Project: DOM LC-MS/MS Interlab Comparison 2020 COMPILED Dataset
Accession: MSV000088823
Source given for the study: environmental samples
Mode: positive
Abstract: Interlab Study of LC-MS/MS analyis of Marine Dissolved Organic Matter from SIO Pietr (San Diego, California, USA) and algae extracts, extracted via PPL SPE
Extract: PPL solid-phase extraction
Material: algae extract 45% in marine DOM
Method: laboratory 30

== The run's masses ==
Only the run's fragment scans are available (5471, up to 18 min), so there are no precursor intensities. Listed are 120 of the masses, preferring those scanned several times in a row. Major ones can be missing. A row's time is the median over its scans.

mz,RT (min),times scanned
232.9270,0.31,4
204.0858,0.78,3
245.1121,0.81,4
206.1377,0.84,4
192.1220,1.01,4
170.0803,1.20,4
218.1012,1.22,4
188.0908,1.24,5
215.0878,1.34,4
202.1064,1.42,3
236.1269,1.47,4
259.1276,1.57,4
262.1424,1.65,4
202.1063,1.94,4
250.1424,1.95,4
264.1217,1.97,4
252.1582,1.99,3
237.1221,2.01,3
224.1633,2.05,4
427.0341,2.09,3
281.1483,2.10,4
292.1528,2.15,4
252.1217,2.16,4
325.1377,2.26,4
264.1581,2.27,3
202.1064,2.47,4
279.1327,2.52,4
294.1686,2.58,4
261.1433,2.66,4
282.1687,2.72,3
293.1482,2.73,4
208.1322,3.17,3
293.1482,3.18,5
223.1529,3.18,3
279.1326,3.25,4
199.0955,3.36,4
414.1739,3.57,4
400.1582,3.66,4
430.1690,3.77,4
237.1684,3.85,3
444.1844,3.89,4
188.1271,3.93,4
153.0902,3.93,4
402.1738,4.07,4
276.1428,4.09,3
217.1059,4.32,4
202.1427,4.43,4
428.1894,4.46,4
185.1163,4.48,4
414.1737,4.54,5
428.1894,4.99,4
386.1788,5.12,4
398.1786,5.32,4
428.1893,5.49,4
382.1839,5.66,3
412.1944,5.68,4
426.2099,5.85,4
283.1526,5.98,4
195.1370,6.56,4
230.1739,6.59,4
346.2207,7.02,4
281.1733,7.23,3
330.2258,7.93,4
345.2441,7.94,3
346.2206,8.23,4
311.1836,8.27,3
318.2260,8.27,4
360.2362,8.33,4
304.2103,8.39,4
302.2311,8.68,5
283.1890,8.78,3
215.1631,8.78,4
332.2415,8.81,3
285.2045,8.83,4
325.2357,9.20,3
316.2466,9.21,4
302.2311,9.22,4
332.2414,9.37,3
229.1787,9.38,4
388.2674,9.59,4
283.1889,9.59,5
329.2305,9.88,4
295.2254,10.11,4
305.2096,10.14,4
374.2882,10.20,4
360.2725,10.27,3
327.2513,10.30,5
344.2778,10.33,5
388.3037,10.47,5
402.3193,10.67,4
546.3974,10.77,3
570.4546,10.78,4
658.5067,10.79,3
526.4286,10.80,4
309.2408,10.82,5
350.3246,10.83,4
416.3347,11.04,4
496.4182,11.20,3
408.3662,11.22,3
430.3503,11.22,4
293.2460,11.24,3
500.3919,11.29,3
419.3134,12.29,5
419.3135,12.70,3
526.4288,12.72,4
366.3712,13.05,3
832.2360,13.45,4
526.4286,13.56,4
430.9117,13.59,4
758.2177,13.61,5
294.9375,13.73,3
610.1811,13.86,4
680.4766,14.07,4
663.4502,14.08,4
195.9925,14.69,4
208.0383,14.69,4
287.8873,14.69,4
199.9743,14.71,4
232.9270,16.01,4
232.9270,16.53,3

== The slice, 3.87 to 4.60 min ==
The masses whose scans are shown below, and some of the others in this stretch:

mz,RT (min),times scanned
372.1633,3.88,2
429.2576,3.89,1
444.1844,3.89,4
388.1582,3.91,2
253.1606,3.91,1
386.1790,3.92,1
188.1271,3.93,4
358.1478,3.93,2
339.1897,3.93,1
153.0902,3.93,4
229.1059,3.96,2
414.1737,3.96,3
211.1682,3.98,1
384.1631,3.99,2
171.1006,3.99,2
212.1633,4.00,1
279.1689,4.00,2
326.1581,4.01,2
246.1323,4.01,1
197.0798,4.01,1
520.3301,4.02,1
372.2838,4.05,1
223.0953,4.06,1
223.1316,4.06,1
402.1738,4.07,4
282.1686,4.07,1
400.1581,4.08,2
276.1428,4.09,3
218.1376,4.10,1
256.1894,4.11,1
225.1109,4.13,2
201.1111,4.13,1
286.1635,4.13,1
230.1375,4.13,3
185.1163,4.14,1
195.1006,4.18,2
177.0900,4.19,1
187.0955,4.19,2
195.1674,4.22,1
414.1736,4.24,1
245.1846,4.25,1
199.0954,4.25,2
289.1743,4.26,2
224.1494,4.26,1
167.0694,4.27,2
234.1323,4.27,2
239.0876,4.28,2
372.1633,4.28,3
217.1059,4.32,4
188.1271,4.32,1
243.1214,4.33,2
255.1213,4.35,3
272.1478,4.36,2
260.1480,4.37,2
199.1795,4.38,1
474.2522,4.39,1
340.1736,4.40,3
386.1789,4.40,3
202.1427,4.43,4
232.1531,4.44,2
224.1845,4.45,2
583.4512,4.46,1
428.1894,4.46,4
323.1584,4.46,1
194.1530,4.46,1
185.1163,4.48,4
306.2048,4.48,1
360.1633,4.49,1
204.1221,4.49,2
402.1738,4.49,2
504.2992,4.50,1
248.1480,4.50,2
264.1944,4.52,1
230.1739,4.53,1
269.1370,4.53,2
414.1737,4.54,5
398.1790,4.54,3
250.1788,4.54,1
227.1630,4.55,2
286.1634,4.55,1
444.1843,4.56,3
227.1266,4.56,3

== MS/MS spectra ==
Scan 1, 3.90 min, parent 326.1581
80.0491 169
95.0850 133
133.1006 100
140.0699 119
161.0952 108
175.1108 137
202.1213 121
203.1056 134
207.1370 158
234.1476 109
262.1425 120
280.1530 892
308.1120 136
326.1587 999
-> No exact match. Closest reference: 3-Pyrrolidineacetic acid, 2-carboxy-4-[(1Z,3E,5R)-5-carboxy-1-methyl-1,3-hexadien-1-yl]-, (2S,3S,4S)-, CC(=CC=CC(C)C(=O)O)C1CNC(C(=O)O)C1CC(=O)O ([M+H]+ 312.1442), shifted by +14.0157 (+CH2). So [M+H]+ of C16H23NO6. Reads as one more CH2 (methylated form or homolog). The formula is firmer than the structure.
Peaks: 326.1587 = C16H24NO6+ precursor; 280.1530 = C15H22NO4+ (loss of CH2O2); 262.1425 = C15H20NO3+ (loss of CH2O2 + H2O); 234.1476 = C14H20NO2+ (loss of C2H4O4); 207.1370 = C13H19O2+; 203.1056 = C13H15O2+; 202.1213 = C13H16NO+; 175.1108 = C12H15O+; 161.0952 = C11H13O+; 140.0699 = C7H10NO2+; 133.1006 = C10H13+; 95.0850 = C7H11+; 80.0491 = C5H6N+

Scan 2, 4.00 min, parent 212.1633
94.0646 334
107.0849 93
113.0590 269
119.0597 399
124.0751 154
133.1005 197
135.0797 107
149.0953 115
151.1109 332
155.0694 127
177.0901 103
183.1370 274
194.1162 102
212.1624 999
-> Tentative composition C12H22NO2+. Estimated probability 0.58.
Peaks: 212.1624 = C12H22NO2+ precursor; 183.1370 = C11H19O2+ (loss of CH3N); 151.1109 = C10H15O+ (loss of C2H7NO); 149.0953 = C10H13O+; 135.0797 = C9H11O+; 133.1005 = C10H13+; 124.0751 = C7H10NO+ (loss of C5H12O); 113.0590 = C6H9O2+ (loss of C6H13N); 107.0849 = C8H11+; 94.0646 = C6H8N+

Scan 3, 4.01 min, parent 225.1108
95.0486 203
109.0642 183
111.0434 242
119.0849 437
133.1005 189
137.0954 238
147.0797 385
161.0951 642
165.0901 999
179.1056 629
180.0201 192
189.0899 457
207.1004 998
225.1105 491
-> Ion formula C12H17O4+; adduct and structure open. Estimated probability 1.00.
Peaks: 225.1105 = C12H17O4+ precursor; 207.1004 = C12H15O3+ (loss of H2O); 189.0899 = C12H13O2+ (loss of 2 H2O); 179.1056 = C11H15O2+ (loss of CH2O2); 165.0901 = C10H13O2+ (loss of C2H4O2); 161.0951 = C11H13O+ (loss of CH2O2 + H2O); 147.0797 = C10H11O+ (loss of C2H6O3); 137.0954 = C9H13O+ (loss of C3H4O3); 133.1005 = C10H13+ (loss of C2H4O4); 119.0849 = C9H11+; 111.0434 = C6H7O2+; 109.0642 = C7H9O+; 95.0486 = C6H7O+

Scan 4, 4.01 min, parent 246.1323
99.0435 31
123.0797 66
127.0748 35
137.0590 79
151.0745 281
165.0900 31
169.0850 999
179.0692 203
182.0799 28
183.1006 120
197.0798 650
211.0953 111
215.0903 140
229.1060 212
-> Ion formula C11H20NO5+; adduct and structure open. Estimated probability 1.00.
Peaks: 229.1060 = C11H17O5+ (loss of NH3); 215.0903 = C10H15O5+ (loss of CH5N); 211.0953 = C11H15O4+ (loss of H2O + NH3); 197.0798 = C10H13O4+; 183.1006 = C10H15O3+ (loss of CH5NO2); 179.0692 = C10H11O3+; 169.0850 = C9H13O3+ (loss of C2H7NO2); 151.0745 = C9H11O2+; 137.0590 = C8H9O2+; 123.0797 = C8H11O+

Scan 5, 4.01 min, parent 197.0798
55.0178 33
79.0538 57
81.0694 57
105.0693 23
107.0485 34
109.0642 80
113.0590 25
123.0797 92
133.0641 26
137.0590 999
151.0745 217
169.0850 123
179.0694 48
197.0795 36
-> Ion formula C10H13O4+; adduct and structure open. Estimated probability 1.00.
Peaks: 197.0795 = C10H13O4+ precursor; 179.0694 = C10H11O3+ (loss of H2O); 169.0850 = C9H13O3+ (loss of CO); 151.0745 = C9H11O2+ (loss of CH2O2); 137.0590 = C8H9O2+ (loss of C2H4O2); 123.0797 = C8H11O+ (loss of C2H2O3); 109.0642 = C7H9O+ (loss of C3H4O3); 81.0694 = C6H9+; 79.0538 = C6H7+

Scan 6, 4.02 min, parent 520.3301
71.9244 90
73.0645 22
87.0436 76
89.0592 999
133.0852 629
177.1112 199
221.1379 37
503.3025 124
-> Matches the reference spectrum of undecaethylene glycol. Formula C22H46O12, ion [M+NH4]+, structure OCCOCCOCCOCCOCCOCCOCCOCCOCCOCCOCCO. (Organooxygen compounds).
Peaks: 503.3025 = C22H47O12+ (loss of NH3); 221.1379 = C10H21O5+; 177.1112 = C8H17O4+; 133.0852 = C6H13O3+; 89.0592 = C4H9O2+; 87.0436 = C4H7O2+; 73.0645 = C4H9O+

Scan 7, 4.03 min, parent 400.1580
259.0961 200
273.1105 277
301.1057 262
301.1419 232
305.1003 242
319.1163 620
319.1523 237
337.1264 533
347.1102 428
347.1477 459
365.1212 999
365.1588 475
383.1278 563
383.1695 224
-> Likely formula C18H22O9 ([M+NH4]+, ion C18H26NO9+). Estimated probability 0.98.
Peaks: 365.1212 = C18H21O8+ (loss of H2O + NH3); 347.1102 = C18H19O7+ (loss of 2 H2O + NH3); 337.1264 = C17H21O7+ (loss of CH5NO2); 319.1163 = C17H19O6+; 305.1003 = C16H17O6+; 301.1057 = C17H17O5+; 273.1105 = C16H17O4+; 259.0961 = C15H15O4+

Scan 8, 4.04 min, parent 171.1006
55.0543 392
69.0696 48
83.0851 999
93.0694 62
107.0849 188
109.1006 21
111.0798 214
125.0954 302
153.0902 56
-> Ion formula C9H15O3+; adduct and structure open. Estimated probability 1.00.
Peaks: 153.0902 = C9H13O2+ (loss of H2O); 125.0954 = C8H13O+ (loss of CH2O2); 111.0798 = C7H11O+ (loss of C2H4O2); 107.0849 = C8H11+ (loss of CH2O2 + H2O); 93.0694 = C7H9+ (loss of C2H6O3); 83.0851 = C6H11+ (loss of C3H4O3); 69.0696 = C5H9+; 55.0543 = C4H7+

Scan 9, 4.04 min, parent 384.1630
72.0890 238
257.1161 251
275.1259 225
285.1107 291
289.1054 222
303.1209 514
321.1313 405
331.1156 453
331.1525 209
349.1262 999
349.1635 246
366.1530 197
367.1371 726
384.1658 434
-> Likely formula C18H22O8 ([M+NH4]+, ion C18H26NO8+). Estimated probability 0.95.
Peaks: 384.1658 = C18H26NO8+ precursor; 367.1371 = C18H23O8+ (loss of NH3); 366.1530 = C18H24NO7+ (loss of H2O); 349.1262 = C18H21O7+ (loss of H2O + NH3); 331.1156 = C18H19O6+ (loss of 2 H2O + NH3); 321.1313 = C17H21O6+ (loss of CH5NO2); 303.1209 = C17H19O5+; 289.1054 = C16H17O5+; 285.1107 = C17H17O4+; 275.1259 = C16H19O4+; 257.1161 = C16H17O3+

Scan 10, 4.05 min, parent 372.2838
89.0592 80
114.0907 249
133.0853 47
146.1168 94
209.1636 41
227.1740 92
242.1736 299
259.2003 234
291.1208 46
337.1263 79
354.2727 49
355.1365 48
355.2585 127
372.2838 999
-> Likely formula C19H37N3O4 ([M+H]+, ion C19H38N3O4+). Estimated probability 0.98. Class: Fatty Acyls.
Chance of each structure for C19H37N3O4 [M+H]+: COC(=O)CCCCCNC(=O)CCCCCNC(=O)CCCCCN (in silico) 0.17; something else 0.83
Peaks: 372.2838 = C19H38N3O4+ precursor; 354.2727 = C19H36N3O3+ (loss of H2O); 259.2003 = C13H27N2O3+; 242.1736 = C13H24NO3+; 227.1740 = C12H23N2O2+; 209.1636 = C12H21N2O+; 146.1168 = C7H16NO2+; 114.0907 = C6H12NO+

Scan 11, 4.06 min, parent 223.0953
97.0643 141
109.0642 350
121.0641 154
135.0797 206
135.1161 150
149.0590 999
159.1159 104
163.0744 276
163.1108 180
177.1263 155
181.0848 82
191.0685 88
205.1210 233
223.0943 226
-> Ion formula C12H15O4+; adduct and structure open. Estimated probability 1.00.
Peaks: 223.0943 = C12H15O4+ precursor; 191.0685 = C11H11O3+ (loss of CH4O); 181.0848 = C10H13O3+ (loss of C2H2O); 163.0744 = C10H11O2+ (loss of C2H4O2); 149.0590 = C9H9O2+ (loss of C3H6O2); 135.1161 = C10H15+ (loss of C2O4); 135.0797 = C9H11O+ (loss of C3H4O3); 121.0641 = C8H9O+; 109.0642 = C7H9O+; 97.0643 = C6H9O+

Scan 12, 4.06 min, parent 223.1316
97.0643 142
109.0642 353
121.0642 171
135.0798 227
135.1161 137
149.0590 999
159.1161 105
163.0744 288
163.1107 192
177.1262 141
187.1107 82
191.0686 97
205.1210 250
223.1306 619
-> Ion formula C13H19O3+; adduct and structure open. Estimated probability 1.00.
Peaks: 223.1306 = C13H19O3+ precursor; 205.1210 = C13H17O2+ (loss of H2O); 187.1107 = C13H15O+ (loss of 2 H2O); 177.1262 = C12H17O+ (loss of CH2O2); 163.1107 = C11H15O+ (loss of C2H4O2); 163.0744 = C10H11O2+ (loss of C3H8O); 159.1161 = C12H15+ (loss of CH2O2 + H2O); 149.0590 = C9H9O2+ (loss of C4H10O); 135.1161 = C10H15+ (loss of C3H4O3); 135.0798 = C9H11O+ (loss of C4H8O2); 121.0642 = C8H9O+; 109.0642 = C7H9O+; 97.0643 = C6H9O+

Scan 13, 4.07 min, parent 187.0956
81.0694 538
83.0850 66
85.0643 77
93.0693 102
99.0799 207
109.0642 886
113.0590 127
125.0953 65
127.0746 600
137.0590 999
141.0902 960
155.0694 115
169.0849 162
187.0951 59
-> Ion formula C9H15O4+; adduct and structure open. Estimated probability 1.00.
Peaks: 187.0951 = C9H15O4+ precursor; 169.0849 = C9H13O3+ (loss of H2O); 155.0694 = C8H11O3+ (loss of CH4O); 141.0902 = C8H13O2+ (loss of CH2O2); 137.0590 = C8H9O2+; 127.0746 = C7H11O2+ (loss of C2H4O2); 125.0953 = C8H13O+ (loss of CH2O3); 113.0590 = C6H9O2+ (loss of C3H6O2); 109.0642 = C7H9O+ (loss of C2H6O3); 99.0799 = C6H11O+ (loss of C3H4O3); 93.0693 = C7H9+ (loss of C2H6O4); 85.0643 = C5H9O+; 83.0850 = C6H11+; 81.0694 = C6H9+

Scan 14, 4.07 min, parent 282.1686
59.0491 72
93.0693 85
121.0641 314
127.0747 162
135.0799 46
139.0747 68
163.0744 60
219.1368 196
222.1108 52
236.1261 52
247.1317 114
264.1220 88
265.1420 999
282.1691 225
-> Ion formula C15H24NO4+; adduct and structure open. Estimated probability 1.00.
Peaks: 282.1691 = C15H24NO4+ precursor; 265.1420 = C15H21O4+ (loss of NH3); 247.1317 = C15H19O3+ (loss of H2O + NH3); 236.1261 = C13H18NO3+ (loss of C2H6O); 222.1108 = C12H16NO3+ (loss of C3H8O); 219.1368 = C14H19O2+ (loss of CH5NO2); 163.0744 = C10H11O2+; 139.0747 = C8H11O2+; 135.0799 = C9H11O+; 127.0747 = C7H11O2+; 121.0641 = C8H9O+; 93.0693 = C7H9+; 59.0491 = C3H7O+

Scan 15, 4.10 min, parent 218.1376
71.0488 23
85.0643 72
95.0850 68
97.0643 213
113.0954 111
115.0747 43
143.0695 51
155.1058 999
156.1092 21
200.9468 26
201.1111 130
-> Ion formula C10H20NO4+; adduct and structure open. Estimated probability 1.00.
Peaks: 201.1111 = C10H17O4+ (loss of NH3); 155.1058 = C9H15O2+ (loss of CH5NO2); 143.0695 = C7H11O3+ (loss of C3H9NO); 115.0747 = C6H11O2+; 113.0954 = C7H13O+; 97.0643 = C6H9O+; 95.0850 = C7H11+; 85.0643 = C5H9O+

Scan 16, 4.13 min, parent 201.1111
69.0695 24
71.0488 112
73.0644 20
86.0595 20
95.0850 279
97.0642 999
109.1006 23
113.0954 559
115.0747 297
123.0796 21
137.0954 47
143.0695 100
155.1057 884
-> Ion formula C10H17O4+; adduct and structure open. May be an in-source fragment. Estimated probability 0.99.
Peaks: 155.1057 = C9H15O2+ (loss of CH2O2); 143.0695 = C7H11O3+ (loss of C3H6O); 137.0954 = C9H13O+ (loss of CH2O2 + H2O); 115.0747 = C6H11O2+ (loss of C4H6O2); 113.0954 = C7H13O+ (loss of C3H4O3); 97.0642 = C6H9O+; 95.0850 = C7H11+; 71.0488 = C4H7O+

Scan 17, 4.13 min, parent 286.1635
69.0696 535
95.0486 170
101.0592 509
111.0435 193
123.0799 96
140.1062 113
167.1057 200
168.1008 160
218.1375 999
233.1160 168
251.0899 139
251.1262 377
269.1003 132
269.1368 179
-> Ion formula C14H24NO5+; adduct and structure open. Estimated probability 0.99.
Peaks: 269.1368 = C14H21O5+ (loss of NH3); 251.1262 = C14H19O4+ (loss of H2O + NH3); 233.1160 = C14H17O3+ (loss of 2 H2O + NH3); 218.1375 = C10H20NO4+ (loss of C4H4O); 168.1008 = C9H14NO2+; 167.1057 = C10H15O2+; 123.0799 = C8H11O+; 111.0435 = C6H7O2+; 101.0592 = C5H9O2+; 95.0486 = C6H7O+; 69.0696 = C5H9+

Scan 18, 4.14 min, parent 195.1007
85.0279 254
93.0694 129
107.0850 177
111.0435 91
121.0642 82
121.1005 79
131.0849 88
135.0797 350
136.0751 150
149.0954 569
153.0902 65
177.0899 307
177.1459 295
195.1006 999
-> Ion formula C11H15O3+; adduct and structure open. Estimated probability 1.00.
Peaks: 195.1006 = C11H15O3+ precursor; 177.0899 = C11H13O2+ (loss of H2O); 153.0902 = C9H13O2+ (loss of C2H2O); 149.0954 = C10H13O+ (loss of CH2O2); 135.0797 = C9H11O+ (loss of C2H4O2); 131.0849 = C10H11+ (loss of CH2O2 + H2O); 121.1005 = C9H13+ (loss of C2H2O3); 121.0642 = C8H9O+ (loss of C3H6O2); 111.0435 = C6H7O2+ (loss of C5H8O); 107.0850 = C8H11+ (loss of C3H4O3); 93.0694 = C7H9+; 85.0279 = C4H5O2+

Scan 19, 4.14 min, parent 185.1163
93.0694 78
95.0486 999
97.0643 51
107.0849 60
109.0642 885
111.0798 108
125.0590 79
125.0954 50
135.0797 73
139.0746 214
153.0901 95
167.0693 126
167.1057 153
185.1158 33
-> Likely formula C10H16O3 ([M+H]+, ion C10H17O3+). Estimated probability 0.90.
Peaks: 185.1158 = C10H17O3+ precursor; 167.1057 = C10H15O2+ (loss of H2O); 153.0901 = C9H13O2+ (loss of CH4O); 139.0746 = C8H11O2+ (loss of C2H6O); 135.0797 = C9H11O+; 125.0954 = C8H13O+ (loss of C2H4O2); 125.0590 = C7H9O2+ (loss of C3H8O); 111.0798 = C7H11O+ (loss of C3H6O2); 109.0642 = C7H9O+ (loss of C3H8O2); 107.0849 = C8H11+ (loss of C2H6O3); 97.0643 = C6H9O+ (loss of C4H8O2); 95.0486 = C6H7O+ (loss of C4H10O2); 93.0694 = C7H9+ (loss of C3H8O3)

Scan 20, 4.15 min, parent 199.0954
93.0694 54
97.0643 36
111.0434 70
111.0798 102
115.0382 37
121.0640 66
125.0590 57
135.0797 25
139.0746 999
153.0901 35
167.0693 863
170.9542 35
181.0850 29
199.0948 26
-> Ion formula C10H15O4+; adduct and structure open. Estimated probability 1.00.
Peaks: 199.0948 = C10H15O4+ precursor; 167.0693 = C9H11O3+ (loss of CH4O); 139.0746 = C8H11O2+ (loss of C2H4O2); 125.0590 = C7H9O2+ (loss of C3H6O2); 121.0640 = C8H9O+ (loss of C2H6O3); 111.0798 = C7H11O+ (loss of C3H4O3); 111.0434 = C6H7O2+ (loss of C4H8O2); 93.0694 = C7H9+

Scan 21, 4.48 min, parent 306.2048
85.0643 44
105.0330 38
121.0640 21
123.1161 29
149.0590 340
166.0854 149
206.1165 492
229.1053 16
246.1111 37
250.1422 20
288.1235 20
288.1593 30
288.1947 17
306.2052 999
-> Likely formula C18H27NO3 ([M+H]+, ion C18H28NO3+). Estimated probability 0.97. Class: Benzene and substituted derivatives.
Chance of each structure for C18H27NO3 [M+H]+: CC1(C)CC(O)CC(C)(C)N1CCOC(=O)c1ccccc1 (in silico) 0.20; something else 0.80
Peaks: 306.2052 = C18H28NO3+ precursor; 250.1422 = C14H20NO3+ (loss of C4H8); 206.1165 = C12H16NO2+; 166.0854 = C9H12NO2+; 149.0590 = C9H9O2+; 123.1161 = C9H15+; 121.0640 = C8H9O+; 105.0330 = C7H5O+; 85.0643 = C5H9O+

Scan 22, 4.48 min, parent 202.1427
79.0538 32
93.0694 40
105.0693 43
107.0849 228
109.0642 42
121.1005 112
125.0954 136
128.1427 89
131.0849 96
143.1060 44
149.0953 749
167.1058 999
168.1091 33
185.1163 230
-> Ion formula C10H20NO3+; adduct and structure open. Estimated probability 1.00.
Peaks: 185.1163 = C10H17O3+ (loss of NH3); 167.1058 = C10H15O2+ (loss of H2O + NH3); 149.0953 = C10H13O+ (loss of 2 H2O + NH3); 143.1060 = C8H15O2+ (loss of C2H5NO); 131.0849 = C10H11+; 125.0954 = C8H13O+ (loss of C2H7NO2); 121.1005 = C9H13+; 109.0642 = C7H9O+; 107.0849 = C8H11+; 105.0693 = C8H9+; 93.0694 = C7H9+

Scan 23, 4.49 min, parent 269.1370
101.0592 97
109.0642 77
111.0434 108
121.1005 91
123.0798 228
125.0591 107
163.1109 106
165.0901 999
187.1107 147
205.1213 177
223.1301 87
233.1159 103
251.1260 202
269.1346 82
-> Ion formula C14H21O5+; adduct and structure open. Estimated probability 1.00.
Peaks: 269.1346 = C14H21O5+ precursor; 251.1260 = C14H19O4+ (loss of H2O); 233.1159 = C14H17O3+ (loss of 2 H2O); 205.1213 = C13H17O2+ (loss of CH2O2 + H2O); 187.1107 = C13H15O+; 165.0901 = C10H13O2+; 163.1109 = C11H15O+; 125.0591 = C7H9O2+; 123.0798 = C8H11O+; 121.1005 = C9H13+; 111.0434 = C6H7O2+; 109.0642 = C7H9O+; 101.0592 = C5H9O2+

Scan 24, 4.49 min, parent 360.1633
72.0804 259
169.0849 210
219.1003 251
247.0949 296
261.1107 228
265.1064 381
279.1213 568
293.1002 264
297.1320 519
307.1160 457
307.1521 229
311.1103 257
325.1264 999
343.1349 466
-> Ion formula C16H26NO8+; adduct and structure open. Estimated probability 1.00.
Peaks: 325.1264 = C16H21O7+ (loss of H2O + NH3); 311.1103 = C15H19O7+; 307.1160 = C16H19O6+ (loss of 2 H2O + NH3); 297.1320 = C15H21O6+ (loss of CH5NO2); 293.1002 = C15H17O6+; 279.1213 = C15H19O5+; 265.1064 = C14H17O5+; 261.1107 = C15H17O4+; 247.0949 = C14H15O4+; 219.1003 = C13H15O3+; 169.0849 = C9H13O3+

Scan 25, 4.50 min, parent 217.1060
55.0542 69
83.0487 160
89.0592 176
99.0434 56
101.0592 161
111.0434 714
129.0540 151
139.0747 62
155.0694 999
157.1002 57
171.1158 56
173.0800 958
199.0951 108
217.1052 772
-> Ion formula C10H17O5+; adduct and structure open. May be an in-source fragment. Estimated probability 0.99.
Peaks: 217.1052 = C10H17O5+ precursor; 199.0951 = C10H15O4+ (loss of H2O); 173.0800 = C8H13O4+ (loss of C2H4O); 155.0694 = C8H11O3+ (loss of C2H6O2); 139.0747 = C8H11O2+ (loss of C2H6O3); 129.0540 = C6H9O3+ (loss of C4H8O2); 111.0434 = C6H7O2+; 101.0592 = C5H9O2+; 99.0434 = C5H7O2+; 89.0592 = C4H9O2+; 83.0487 = C5H7O+; 55.0542 = C4H7+

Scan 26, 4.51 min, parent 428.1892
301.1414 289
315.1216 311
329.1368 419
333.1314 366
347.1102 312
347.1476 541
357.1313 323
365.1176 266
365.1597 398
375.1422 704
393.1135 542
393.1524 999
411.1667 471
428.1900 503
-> Likely formula C20H26O9 ([M+NH4]+, ion C20H30NO9+). Estimated probability 0.97.
Peaks: 428.1900 = C20H30NO9+ precursor; 393.1524 = C20H25O8+ (loss of H2O + NH3); 375.1422 = C20H23O7+ (loss of 2 H2O + NH3); 357.1313 = C20H21O6+; 347.1476 = C19H23O6+; 347.1102 = C18H19O7+; 333.1314 = C18H21O6+; 329.1368 = C19H21O5+; 315.1216 = C18H19O5+; 301.1414 = C18H21O4+

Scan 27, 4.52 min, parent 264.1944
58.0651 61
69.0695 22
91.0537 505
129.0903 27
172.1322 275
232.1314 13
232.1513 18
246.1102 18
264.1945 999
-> Likely formula C16H26NO2 ([M]+, ion C16H26NO2+). Estimated probability 0.92.
Chance of each structure: COC(=O)CCCCC[N+](C)(C)Cc1ccccc1 as [M]+ (in silico) 0.21; methyl 6-[benzyl(ethyl)amino]hexanoate, CCN(CCCCCC(=O)OC)Cc1ccccc1 as [M+H]+ 0.09; something else 0.70
Peaks: 264.1945 = C16H26NO2+ precursor; 172.1322 = C9H18NO2+ (loss of C7H8); 129.0903 = C7H13O2+; 91.0537 = C7H7+; 69.0695 = C5H9+; 58.0651 = C3H8N+

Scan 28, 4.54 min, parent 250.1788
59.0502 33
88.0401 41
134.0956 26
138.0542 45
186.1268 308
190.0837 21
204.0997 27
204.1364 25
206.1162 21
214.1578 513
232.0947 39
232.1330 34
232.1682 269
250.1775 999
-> Likely formula C15H23NO2 ([M+H]+, ion C15H24NO2+). Estimated probability 0.85.
Peaks: 250.1775 = C15H24NO2+ precursor; 232.1682 = C15H22NO+ (loss of H2O); 214.1578 = C15H20N+ (loss of 2 H2O); 206.1162 = C12H16NO2+ (loss of C3H8); 204.1364 = C13H18NO+ (loss of C2H6O); 186.1268 = C13H16N+; 138.0542 = C7H8NO2+; 134.0956 = C9H12N+

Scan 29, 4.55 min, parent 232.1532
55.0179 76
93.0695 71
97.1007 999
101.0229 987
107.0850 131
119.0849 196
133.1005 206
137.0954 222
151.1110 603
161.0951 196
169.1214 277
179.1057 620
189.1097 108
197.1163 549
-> Ion formula C11H22NO4+; adduct and structure open. Estimated probability 1.00.
Peaks: 197.1163 = C11H17O3+ (loss of H2O + NH3); 179.1057 = C11H15O2+ (loss of 2 H2O + NH3); 169.1214 = C10H17O2+ (loss of CH5NO2); 161.0951 = C11H13O+; 151.1110 = C10H15O+; 137.0954 = C9H13O+; 133.1005 = C10H13+; 119.0849 = C9H11+; 107.0850 = C8H11+; 101.0229 = C4H5O3+; 97.1007 = C7H13+; 93.0695 = C7H9+; 55.0179 = C3H3O+

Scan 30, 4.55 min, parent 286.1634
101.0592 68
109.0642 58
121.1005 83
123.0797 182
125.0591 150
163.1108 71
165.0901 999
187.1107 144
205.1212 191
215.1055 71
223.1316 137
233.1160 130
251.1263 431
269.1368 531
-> Likely formula C14H20O5 ([M+NH4]+, ion C14H24NO5+). Estimated probability 0.99.
Peaks: 269.1368 = C14H21O5+ (loss of NH3); 251.1263 = C14H19O4+ (loss of H2O + NH3); 233.1160 = C14H17O3+ (loss of 2 H2O + NH3); 223.1316 = C13H19O3+ (loss of CH5NO2); 215.1055 = C14H15O2+; 205.1212 = C13H17O2+; 187.1107 = C13H15O+; 165.0901 = C10H13O2+; 163.1108 = C11H15O+; 125.0591 = C7H9O2+; 123.0797 = C8H11O+; 121.1005 = C9H13+; 109.0642 = C7H9O+; 101.0592 = C5H9O2+

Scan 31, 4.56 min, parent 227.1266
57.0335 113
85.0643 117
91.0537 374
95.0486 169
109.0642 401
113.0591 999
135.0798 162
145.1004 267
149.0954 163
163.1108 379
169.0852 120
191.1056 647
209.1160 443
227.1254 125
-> Ion formula C12H19O4+; adduct and structure open. Estimated probability 1.00.
Peaks: 227.1254 = C12H19O4+ precursor; 209.1160 = C12H17O3+ (loss of H2O); 191.1056 = C12H15O2+ (loss of 2 H2O); 169.0852 = C9H13O3+ (loss of C3H6O); 163.1108 = C11H15O+ (loss of CH2O2 + H2O); 149.0954 = C10H13O+ (loss of C2H6O3); 145.1004 = C11H13+; 135.0798 = C9H11O+ (loss of C3H8O3); 113.0591 = C6H9O2+; 109.0642 = C7H9O+; 95.0486 = C6H7O+; 91.0537 = C7H7+; 85.0643 = C5H9O+; 57.0335 = C3H5O+

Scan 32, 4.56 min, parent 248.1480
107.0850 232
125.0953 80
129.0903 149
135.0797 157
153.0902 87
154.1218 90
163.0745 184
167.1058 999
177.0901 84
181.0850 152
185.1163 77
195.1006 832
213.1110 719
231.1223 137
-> Ion formula C11H22NO5+; adduct and structure open. Estimated probability 1.00.
Peaks: 231.1223 = C11H19O5+ (loss of NH3); 213.1110 = C11H17O4+ (loss of H2O + NH3); 195.1006 = C11H15O3+ (loss of 2 H2O + NH3); 185.1163 = C10H17O3+ (loss of CH5NO2); 181.0850 = C10H13O3+; 177.0901 = C11H13O2+; 167.1058 = C10H15O2+; 163.0745 = C10H11O2+; 154.1218 = C9H16NO+ (loss of C2H6O4); 153.0902 = C9H13O2+; 135.0797 = C9H11O+; 129.0903 = C7H13O2+; 125.0953 = C8H13O+; 107.0850 = C8H11+

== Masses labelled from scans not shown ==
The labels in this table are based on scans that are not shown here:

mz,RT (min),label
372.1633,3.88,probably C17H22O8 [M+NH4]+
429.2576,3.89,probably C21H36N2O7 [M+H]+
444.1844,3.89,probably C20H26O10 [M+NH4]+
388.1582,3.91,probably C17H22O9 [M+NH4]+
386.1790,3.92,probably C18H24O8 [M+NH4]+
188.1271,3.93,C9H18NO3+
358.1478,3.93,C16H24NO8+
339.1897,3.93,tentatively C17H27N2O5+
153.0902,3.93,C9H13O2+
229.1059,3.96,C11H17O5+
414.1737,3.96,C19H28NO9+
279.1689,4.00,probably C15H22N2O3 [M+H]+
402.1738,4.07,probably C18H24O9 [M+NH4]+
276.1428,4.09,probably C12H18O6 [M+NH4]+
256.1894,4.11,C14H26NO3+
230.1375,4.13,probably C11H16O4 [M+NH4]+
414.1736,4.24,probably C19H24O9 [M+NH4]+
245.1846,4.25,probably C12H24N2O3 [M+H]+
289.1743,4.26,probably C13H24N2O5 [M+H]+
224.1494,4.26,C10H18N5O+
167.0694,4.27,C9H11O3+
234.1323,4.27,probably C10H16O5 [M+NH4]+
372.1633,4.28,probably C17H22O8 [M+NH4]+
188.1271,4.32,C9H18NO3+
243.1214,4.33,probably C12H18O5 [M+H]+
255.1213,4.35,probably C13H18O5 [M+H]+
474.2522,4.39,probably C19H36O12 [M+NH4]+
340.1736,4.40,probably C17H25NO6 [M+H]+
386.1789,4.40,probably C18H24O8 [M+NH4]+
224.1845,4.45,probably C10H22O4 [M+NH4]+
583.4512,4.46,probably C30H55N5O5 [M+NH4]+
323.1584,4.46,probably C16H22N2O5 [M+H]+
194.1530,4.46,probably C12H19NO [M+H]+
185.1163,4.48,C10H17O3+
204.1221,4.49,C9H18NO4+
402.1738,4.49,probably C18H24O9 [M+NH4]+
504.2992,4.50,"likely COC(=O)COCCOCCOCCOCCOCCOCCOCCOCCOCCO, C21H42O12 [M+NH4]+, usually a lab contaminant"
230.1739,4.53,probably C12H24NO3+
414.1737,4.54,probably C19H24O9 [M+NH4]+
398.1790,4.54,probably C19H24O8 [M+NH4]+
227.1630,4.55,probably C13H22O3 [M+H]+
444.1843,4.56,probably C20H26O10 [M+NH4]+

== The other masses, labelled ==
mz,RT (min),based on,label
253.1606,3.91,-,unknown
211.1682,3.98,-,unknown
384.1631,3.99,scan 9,probably C18H22O8 [M+NH4]+
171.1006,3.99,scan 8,C9H15O3+
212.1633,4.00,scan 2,tentatively C12H22NO2+
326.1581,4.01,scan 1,probably C16H23NO6 [M+H]+
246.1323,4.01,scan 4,C11H20NO5+
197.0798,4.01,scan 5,C10H13O4+
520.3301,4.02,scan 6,"putatively undecaethylene glycol, C22H46O12 [M+NH4]+, usually a lab contaminant"
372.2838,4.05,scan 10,probably C19H37N3O4 [M+H]+
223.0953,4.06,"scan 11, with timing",probably [M+H-2H2O]+ of the molecule that gives 276.1428 (C12H18O6)
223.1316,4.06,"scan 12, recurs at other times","C13H19O3+ (perhaps background, or a peak's tail)"
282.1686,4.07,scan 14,C15H24NO4+
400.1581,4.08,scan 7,probably C18H22O9 [M+NH4]+
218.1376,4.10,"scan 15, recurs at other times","C10H20NO4+ (perhaps background, or a peak's tail)"
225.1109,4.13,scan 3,C12H17O4+
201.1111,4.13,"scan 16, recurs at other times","C10H17O4+ (perhaps background, or a peak's tail)"
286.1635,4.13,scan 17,C14H24NO5+
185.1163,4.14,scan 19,probably C10H16O3 [M+H]+
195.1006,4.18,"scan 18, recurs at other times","C11H15O3+ (perhaps background, or a peak's tail)"
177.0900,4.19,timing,probably [M+H-2H2O]+ of the molecule that gives 230.1375 (C11H16O4)
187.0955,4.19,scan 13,C9H15O4+
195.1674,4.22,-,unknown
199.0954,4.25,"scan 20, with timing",probably [M+H-H2O]+ of the molecule that gives 234.1323 (C10H16O5)
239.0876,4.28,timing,probably [M+Na]+ of the molecule that gives 234.1323 (C10H16O5)
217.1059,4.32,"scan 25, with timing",probably [M+H]+ of the molecule that gives 234.1323 (C10H16O5)
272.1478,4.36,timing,probably [M+NH4]+ of the molecule that gives 255.1213 (C13H18O5)
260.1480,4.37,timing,probably [M+NH4]+ of the molecule that gives 243.1214 (C12H18O5)
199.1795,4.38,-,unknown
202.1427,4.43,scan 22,C10H20NO3+
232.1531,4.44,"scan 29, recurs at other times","C11H22NO4+ (perhaps background, or a peak's tail)"
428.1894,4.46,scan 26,probably C20H26O9 [M+NH4]+
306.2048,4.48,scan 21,probably C18H27NO3 [M+H]+
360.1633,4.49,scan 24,C16H26NO8+
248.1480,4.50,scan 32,C11H22NO5+
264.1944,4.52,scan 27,probably C16H26NO2 [M]+
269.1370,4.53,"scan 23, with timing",probably [M+H]+ of the molecule that gives 286.1634 (C14H20O5)
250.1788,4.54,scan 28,probably C15H23NO2 [M+H]+
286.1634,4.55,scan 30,probably C14H20O5 [M+NH4]+
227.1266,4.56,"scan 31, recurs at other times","C12H19O4+ (perhaps background, or a peak's tail)"

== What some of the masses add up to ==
- At 4.09 min, 2 masses probably come from one molecule, C12H18O6: 276.1428 [M+NH4]+ and 223.0953 [M+H-2H2O]+.
- At 4.13 min, 2 masses probably come from one molecule, C11H16O4: 230.1375 [M+NH4]+ and 177.0900 [M+H-2H2O]+.
- At 4.27 min, 4 masses probably come from one molecule, C10H16O5: 234.1323 [M+NH4]+, 217.1059 [M+H]+, 239.0876 [M+Na]+ and 199.0954 [M+H-H2O]+.
- At 4.33 min, 2 masses probably come from one molecule, C12H18O5: 243.1214 [M+H]+ and 260.1480 [M+NH4]+.
- At 4.35 min, 2 masses probably come from one molecule, C13H18O5: 255.1213 [M+H]+ and 272.1478 [M+NH4]+.
- At 4.55 min, 2 masses probably come from one molecule, C14H20O5: 286.1634 [M+NH4]+ and 269.1370 [M+H]+.